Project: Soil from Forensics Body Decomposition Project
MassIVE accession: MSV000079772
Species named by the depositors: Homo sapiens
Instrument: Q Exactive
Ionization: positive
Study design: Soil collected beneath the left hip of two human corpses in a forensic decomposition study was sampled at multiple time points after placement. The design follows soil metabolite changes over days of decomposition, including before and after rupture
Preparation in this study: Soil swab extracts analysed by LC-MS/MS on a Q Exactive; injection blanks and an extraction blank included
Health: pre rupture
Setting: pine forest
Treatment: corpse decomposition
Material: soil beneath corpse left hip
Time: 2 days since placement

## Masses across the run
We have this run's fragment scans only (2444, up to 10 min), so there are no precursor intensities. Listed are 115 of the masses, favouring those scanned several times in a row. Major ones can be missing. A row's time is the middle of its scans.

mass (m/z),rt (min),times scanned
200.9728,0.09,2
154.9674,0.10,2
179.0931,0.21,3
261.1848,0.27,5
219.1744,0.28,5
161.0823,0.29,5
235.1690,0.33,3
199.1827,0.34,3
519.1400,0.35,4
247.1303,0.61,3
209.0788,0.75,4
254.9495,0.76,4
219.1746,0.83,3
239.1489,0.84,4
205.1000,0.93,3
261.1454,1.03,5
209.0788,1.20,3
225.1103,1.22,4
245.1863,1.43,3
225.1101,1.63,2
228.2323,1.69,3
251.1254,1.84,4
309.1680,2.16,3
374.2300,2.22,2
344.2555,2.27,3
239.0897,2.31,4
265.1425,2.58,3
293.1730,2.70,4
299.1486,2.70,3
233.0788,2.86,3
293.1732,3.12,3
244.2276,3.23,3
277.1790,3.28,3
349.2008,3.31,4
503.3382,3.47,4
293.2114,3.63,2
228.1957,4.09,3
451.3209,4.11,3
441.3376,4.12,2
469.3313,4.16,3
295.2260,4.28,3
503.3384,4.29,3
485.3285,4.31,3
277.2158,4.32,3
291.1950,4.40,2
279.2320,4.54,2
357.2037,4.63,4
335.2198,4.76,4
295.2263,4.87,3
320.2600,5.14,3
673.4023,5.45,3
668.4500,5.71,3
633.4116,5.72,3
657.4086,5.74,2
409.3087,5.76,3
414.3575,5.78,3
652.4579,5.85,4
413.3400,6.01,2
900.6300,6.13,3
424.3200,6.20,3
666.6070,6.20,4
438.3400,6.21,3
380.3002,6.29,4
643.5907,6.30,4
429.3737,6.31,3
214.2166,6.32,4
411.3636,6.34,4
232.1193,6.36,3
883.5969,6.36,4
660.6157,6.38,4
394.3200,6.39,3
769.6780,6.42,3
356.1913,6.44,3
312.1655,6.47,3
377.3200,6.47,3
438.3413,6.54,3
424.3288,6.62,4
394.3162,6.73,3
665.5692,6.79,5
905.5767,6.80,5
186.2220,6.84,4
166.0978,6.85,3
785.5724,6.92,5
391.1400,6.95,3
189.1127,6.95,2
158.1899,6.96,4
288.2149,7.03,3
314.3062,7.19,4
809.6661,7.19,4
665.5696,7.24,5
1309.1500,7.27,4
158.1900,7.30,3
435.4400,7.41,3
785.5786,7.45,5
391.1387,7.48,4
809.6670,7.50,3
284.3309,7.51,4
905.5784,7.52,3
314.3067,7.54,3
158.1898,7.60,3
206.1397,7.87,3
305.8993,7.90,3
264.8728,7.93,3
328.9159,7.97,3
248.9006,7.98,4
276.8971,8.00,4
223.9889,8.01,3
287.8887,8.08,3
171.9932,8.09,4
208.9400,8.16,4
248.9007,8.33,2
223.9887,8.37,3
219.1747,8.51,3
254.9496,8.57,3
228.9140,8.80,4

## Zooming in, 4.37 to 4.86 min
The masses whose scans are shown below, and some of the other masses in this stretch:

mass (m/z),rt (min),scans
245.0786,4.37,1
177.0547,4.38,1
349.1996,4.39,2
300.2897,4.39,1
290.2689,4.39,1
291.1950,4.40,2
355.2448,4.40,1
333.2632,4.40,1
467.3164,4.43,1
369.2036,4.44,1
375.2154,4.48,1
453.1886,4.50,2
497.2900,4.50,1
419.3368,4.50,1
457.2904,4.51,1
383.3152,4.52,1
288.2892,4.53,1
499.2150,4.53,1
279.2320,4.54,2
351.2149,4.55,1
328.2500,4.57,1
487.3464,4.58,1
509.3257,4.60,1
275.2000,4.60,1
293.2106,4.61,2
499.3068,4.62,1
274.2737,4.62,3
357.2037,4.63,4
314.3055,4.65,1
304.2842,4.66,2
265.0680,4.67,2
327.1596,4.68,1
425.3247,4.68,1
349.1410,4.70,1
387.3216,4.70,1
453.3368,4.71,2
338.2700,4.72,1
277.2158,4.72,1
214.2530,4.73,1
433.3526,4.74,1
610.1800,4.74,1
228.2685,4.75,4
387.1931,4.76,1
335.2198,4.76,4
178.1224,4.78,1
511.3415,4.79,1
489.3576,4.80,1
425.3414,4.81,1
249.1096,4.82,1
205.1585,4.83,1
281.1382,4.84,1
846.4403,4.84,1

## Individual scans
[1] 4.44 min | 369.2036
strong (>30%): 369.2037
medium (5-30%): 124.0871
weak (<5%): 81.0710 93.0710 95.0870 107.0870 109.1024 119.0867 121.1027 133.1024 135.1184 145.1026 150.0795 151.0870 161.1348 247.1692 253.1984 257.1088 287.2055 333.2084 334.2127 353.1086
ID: Ion formula C21H30NaO4+; adduct and structure open. This scan alone may not settle the call.

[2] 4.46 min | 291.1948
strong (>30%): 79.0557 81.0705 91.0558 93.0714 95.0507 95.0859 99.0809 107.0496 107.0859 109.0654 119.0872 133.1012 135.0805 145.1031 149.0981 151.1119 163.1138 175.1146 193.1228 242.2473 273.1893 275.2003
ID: Fragments with one fitting formula: 133.1012 C10H13+, 109.0654 C7H9O+, 107.0859 C8H11+, 107.0496 C7H7O+, 99.0809 C6H11O+, 95.0859 C7H11+, 81.0705 C6H9+.

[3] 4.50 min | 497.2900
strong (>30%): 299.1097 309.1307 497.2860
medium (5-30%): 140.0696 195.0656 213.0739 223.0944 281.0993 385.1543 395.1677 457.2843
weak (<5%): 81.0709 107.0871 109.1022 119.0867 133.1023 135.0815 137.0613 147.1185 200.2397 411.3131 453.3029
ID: Fragments with one fitting formula: 135.0815 C9H11O+, 119.0867 C9H11+, 109.1022 C8H13+, 81.0709 C6H9+.

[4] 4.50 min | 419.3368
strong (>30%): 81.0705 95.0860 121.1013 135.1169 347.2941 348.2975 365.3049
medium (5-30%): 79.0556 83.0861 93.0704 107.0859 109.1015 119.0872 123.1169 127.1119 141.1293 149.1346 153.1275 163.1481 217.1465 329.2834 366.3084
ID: Candidate ion formulas, none certain: C23H47O6+, score 0.47. Mass differences fit 3 H2O to 365.3049. Fragments with one fitting formula: 163.1481 C12H19+, 135.1169 C10H15+, 123.1169 C9H15+, 109.1015 C8H13+, 107.0859 C8H11+, 95.0860 C7H11+, 93.0704 C7H9+, 83.0861 C6H11+, 81.0705 C6H9+.

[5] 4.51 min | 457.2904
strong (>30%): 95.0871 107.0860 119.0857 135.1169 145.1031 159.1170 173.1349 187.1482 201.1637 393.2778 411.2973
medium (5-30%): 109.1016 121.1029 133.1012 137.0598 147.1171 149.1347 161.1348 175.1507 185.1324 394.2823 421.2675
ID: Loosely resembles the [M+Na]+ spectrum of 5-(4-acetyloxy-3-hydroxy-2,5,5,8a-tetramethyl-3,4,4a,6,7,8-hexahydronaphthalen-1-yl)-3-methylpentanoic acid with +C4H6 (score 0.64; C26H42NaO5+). Fragments with one fitting formula: 159.1170 C12H15+, 147.1171 C11H15+, 135.1169 C10H15+, 133.1012 C10H13+, 119.0857 C9H11+, 109.1016 C8H13+, 107.0860 C8H11+.

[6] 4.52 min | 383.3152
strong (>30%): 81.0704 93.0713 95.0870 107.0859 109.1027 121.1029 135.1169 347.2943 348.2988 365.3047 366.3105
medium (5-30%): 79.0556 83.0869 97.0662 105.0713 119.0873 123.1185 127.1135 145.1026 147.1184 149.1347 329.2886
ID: Ion formula probably C23H43O4+. Another ion of the same compound would help confirm this.

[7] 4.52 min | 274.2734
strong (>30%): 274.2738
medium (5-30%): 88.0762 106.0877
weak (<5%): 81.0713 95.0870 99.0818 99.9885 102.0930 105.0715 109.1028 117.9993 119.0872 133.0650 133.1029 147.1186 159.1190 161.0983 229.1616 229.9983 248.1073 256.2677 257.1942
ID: Ion formula C16H36NO2+; adduct and structure open. This scan alone may not settle the call.

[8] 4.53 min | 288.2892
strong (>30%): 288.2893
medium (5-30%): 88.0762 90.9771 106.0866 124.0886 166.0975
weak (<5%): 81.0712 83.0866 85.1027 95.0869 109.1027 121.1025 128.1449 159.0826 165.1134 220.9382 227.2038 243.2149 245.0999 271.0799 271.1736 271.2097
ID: Ion formula probably C17H38NO2+.
Peak assignments: 83.0866 C6H11+; 88.0762 C4H10NO+; 106.0866 C4H12NO2+; 288.2893 precursor

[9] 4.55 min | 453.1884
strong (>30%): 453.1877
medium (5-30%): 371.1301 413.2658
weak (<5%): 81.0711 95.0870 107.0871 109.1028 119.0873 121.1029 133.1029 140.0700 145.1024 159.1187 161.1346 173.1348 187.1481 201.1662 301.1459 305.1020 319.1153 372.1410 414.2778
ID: Fragments with one fitting formula: 145.1024 C11H13+.

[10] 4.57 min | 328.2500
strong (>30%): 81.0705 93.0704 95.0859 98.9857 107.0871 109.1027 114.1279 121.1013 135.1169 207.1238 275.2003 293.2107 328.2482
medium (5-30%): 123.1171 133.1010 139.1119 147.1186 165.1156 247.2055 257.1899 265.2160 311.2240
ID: Ion formula C18H34NO4+; adduct and structure open. This scan alone may not settle the call.
Peak assignments: 81.0705 C6H9+; 93.0704 C7H9+; 95.0859 C7H11+; 114.1279 C7H16N+; 123.1171 C9H15+; 133.1010 C10H13+; 135.1169 C10H15+; 139.1119 C9H15O+; 165.1156 C10H15NO+•; 247.2055 C17H27O+; 257.1899 C18H25O+; 265.2160 C17H29O2+; 275.2003 C18H27O2+; 293.2107 C18H29O3+; 311.2240 C18H31O4+; 328.2482 precursor

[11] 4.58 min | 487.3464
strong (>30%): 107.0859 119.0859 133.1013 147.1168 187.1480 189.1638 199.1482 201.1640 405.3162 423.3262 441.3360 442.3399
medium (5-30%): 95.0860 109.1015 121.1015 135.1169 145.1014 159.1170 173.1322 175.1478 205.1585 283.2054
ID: Fragments with one fitting formula: 173.1322 C13H17+, 159.1170 C12H15+, 147.1168 C11H15+, 145.1014 C11H13+, 135.1169 C10H15+, 133.1013 C10H13+, 119.0859 C9H11+, 109.1015 C8H13+, 107.0859 C8H11+, 95.0860 C7H11+.

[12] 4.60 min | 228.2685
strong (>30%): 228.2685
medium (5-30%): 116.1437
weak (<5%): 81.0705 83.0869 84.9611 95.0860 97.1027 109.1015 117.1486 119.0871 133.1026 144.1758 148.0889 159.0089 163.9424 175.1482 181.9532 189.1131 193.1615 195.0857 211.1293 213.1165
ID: Ion formula C15H34N+; adduct and structure open. Class: Organonitrogen compounds. This scan alone may not settle the call.
Peak assignments: 116.1437 C7H18N+; 228.2685 precursor

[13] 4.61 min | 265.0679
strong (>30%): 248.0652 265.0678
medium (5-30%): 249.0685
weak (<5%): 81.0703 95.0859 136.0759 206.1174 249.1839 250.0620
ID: Candidate ion formulas, none certain: C9H17N2O3S2+, score 0.52; C17H13OS+, score 0.37. If right, neutral C9H16N2O3S2, [M+H]+.

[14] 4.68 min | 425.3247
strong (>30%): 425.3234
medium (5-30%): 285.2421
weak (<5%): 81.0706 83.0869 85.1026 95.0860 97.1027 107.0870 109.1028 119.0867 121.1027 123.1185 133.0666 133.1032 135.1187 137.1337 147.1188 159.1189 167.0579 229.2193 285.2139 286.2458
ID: Ion formula probably C23H46NaO5+. Another ion of the same compound would help confirm this.
Peak assignments: 81.0706 C6H9+; 95.0860 C7H11+; 119.0867 C9H11+; 285.2421 C17H33O3+; 425.3234 precursor

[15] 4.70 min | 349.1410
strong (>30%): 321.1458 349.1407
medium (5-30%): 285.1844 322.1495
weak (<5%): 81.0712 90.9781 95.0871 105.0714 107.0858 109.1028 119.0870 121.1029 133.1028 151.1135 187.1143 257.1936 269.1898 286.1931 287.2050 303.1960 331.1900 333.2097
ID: Ion formula probably C20H22NaO4+.
Peak assignments: 107.0858 C8H11+; 321.1458 C19H22NaO3+; 349.1407 precursor

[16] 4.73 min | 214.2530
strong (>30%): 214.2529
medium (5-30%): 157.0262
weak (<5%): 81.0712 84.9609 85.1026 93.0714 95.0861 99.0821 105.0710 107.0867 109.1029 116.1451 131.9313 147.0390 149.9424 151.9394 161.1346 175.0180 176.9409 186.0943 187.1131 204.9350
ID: Ion formula probably C14H32N+.

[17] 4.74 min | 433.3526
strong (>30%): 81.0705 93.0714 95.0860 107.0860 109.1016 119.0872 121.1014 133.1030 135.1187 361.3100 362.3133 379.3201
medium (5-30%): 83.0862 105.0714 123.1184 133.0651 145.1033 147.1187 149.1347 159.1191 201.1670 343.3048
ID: C24H49O6+; most likely C24H48O6 as [M+H]+. No structure assigned.
Peak assignments: 81.0705 C6H9+; 83.0862 C6H11+; 95.0860 C7H11+; 107.0860 C8H11+; 109.1016 C8H13+; 133.0651 C9H9O+; 361.3100 C24H41O2+; 379.3201 C24H43O3+
Candidates for C24H48O6 [M+H]+, with the chance of each: CCCCCCCC(O)C(O)CCC(O)C(O)CCCCCCCCCCC(=O)O (in silico) (0.06); Tetrasclerol F, CCCCCCCCCC(O)C(O)CCC(O)C(O)CCCCCCCCC(=O)O (0.04); not listed (0.90)

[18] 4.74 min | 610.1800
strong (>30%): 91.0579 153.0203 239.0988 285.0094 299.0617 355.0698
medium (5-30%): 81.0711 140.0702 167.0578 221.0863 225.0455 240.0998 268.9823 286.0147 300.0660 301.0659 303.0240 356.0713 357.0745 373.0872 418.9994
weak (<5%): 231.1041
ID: Reads as siloxane background ion.

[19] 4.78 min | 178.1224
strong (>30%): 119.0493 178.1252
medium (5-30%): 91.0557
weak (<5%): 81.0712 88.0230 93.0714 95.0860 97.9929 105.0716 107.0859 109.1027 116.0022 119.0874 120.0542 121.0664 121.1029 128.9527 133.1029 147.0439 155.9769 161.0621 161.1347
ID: Mass differences fit C3H9N to 119.0493. Fragments with one fitting formula: 107.0859 C8H11+, 95.0860 C7H11+.

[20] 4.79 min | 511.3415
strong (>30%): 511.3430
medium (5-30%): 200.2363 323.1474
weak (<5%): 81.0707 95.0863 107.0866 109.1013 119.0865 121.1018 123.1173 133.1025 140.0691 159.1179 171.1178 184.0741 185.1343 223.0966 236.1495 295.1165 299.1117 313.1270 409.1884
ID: Fragments with one fitting formula: 171.1178 C13H15+, 159.1179 C12H15+, 123.1173 C9H15+, 119.0865 C9H11+, 109.1013 C8H13+, 107.0866 C8H11+, 95.0863 C7H11+, 81.0707 C6H9+.

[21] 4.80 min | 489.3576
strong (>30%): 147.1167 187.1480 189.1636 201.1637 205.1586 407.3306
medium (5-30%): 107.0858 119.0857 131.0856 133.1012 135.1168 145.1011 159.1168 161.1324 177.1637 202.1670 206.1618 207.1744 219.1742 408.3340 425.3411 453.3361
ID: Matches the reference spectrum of euscaphic acid. Formula C30H48O5, ion [M+H]+, structure CC1CCC2(C(=O)O)CCC3(C)C(=CCC4C5(C)CC(O)C(O)C(C)(C)C5CCC43C)C2C1(C)O. The isomer arjunic acid (CC1(C)CCC2(C(=O)O)CCC3(C)C(=CCC4C5(C)CC(O)C(O)C(C)(C)C5CCC43C)C2C1O) fits about as well. Compound class: Lipids and lipid-like molecules > Prenol lipids.
Peak assignments: 107.0858 C8H11+; 119.0857 C9H11+; 131.0856 C10H11+; 133.1012 C10H13+; 135.1168 C10H15+; 145.1011 C11H13+; 147.1167 C11H15+; 159.1168 C12H15+; 161.1324 C12H17+; 177.1637 C13H21+; 187.1480 C14H19+; 189.1636 C14H21+; 201.1637 C15H21+; 205.1586 C14H21O+; 207.1744 C14H23O+; 219.1742 C15H23O+; 407.3306 C29H43O+; 425.3411 C29H45O2+

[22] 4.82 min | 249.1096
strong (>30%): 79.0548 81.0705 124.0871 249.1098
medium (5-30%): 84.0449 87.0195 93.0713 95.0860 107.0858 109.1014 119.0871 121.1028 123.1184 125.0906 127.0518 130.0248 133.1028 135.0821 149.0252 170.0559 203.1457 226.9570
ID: Candidate ion formulas, none certain: C10H13N6O2+, score 0.17. Fragments with one fitting formula: 170.0559 C6H8N3O3+, 109.1014 C8H13+, 107.0858 C8H11+, 95.0860 C7H11+, 84.0449 C4H6NO+, 81.0705 C6H9+, 79.0548 C6H7+.

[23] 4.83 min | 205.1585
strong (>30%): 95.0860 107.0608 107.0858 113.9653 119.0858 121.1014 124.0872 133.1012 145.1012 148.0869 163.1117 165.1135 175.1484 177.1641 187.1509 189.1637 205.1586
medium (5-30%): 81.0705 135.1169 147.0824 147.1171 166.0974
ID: Ion formula C14H21O+; adduct and structure open.

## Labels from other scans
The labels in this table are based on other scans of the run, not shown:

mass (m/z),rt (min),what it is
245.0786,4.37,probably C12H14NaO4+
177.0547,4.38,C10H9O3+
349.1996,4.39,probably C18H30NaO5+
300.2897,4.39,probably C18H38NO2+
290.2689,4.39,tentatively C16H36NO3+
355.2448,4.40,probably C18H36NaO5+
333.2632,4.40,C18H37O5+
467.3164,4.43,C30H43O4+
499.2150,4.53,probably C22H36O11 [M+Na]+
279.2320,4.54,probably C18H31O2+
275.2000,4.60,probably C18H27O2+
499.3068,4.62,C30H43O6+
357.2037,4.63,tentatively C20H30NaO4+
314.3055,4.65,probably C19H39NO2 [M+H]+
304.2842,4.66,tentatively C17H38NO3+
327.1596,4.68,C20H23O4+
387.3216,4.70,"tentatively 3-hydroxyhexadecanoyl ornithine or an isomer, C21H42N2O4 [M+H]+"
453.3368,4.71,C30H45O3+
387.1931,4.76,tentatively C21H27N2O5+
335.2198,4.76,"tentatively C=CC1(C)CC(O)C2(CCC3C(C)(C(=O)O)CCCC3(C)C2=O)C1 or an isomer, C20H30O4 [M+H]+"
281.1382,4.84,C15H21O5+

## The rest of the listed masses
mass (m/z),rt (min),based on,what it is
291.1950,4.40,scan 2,unknown
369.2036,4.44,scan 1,probably C21H30NaO4+
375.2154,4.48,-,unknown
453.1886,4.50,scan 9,unknown
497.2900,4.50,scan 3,unknown
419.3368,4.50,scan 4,unknown
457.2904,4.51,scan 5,unknown
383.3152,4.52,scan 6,tentatively C23H43O4+
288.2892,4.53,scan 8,tentatively C17H38NO2+
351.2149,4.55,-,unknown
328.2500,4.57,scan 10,probably C18H34NO4+
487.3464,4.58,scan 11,unknown
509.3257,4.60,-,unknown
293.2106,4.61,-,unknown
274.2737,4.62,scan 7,probably C16H36NO2+
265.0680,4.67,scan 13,unknown
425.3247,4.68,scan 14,tentatively C23H46NaO5+
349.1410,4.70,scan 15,tentatively C20H22NaO4+
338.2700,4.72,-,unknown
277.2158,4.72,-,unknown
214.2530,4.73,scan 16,tentatively C14H32N+
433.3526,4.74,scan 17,probably C24H48O6 [M+H]+
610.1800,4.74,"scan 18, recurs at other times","probably a siloxane background ion (perhaps background, or a peak's tail)"
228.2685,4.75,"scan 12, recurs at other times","probably C15H34N+ (perhaps background, or a peak's tail)"
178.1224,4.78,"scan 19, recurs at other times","unknown (perhaps background, or a peak's tail)"
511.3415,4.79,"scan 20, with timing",probably [M+Na]+ of the molecule that gives 489.3576 (putatively euscaphic acid or an isomer)
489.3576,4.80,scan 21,"putatively euscaphic acid or an isomer, C30H48O5 [M+H]+"
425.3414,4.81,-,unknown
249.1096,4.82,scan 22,unknown
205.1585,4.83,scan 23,probably C14H21O+
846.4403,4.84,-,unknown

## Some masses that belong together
- At 4.80 min, 2 masses probably come from one molecule, putatively euscaphic acid or an isomer (C30H48O5): 489.3576 [M+H]+ and 511.3415 [M+Na]+.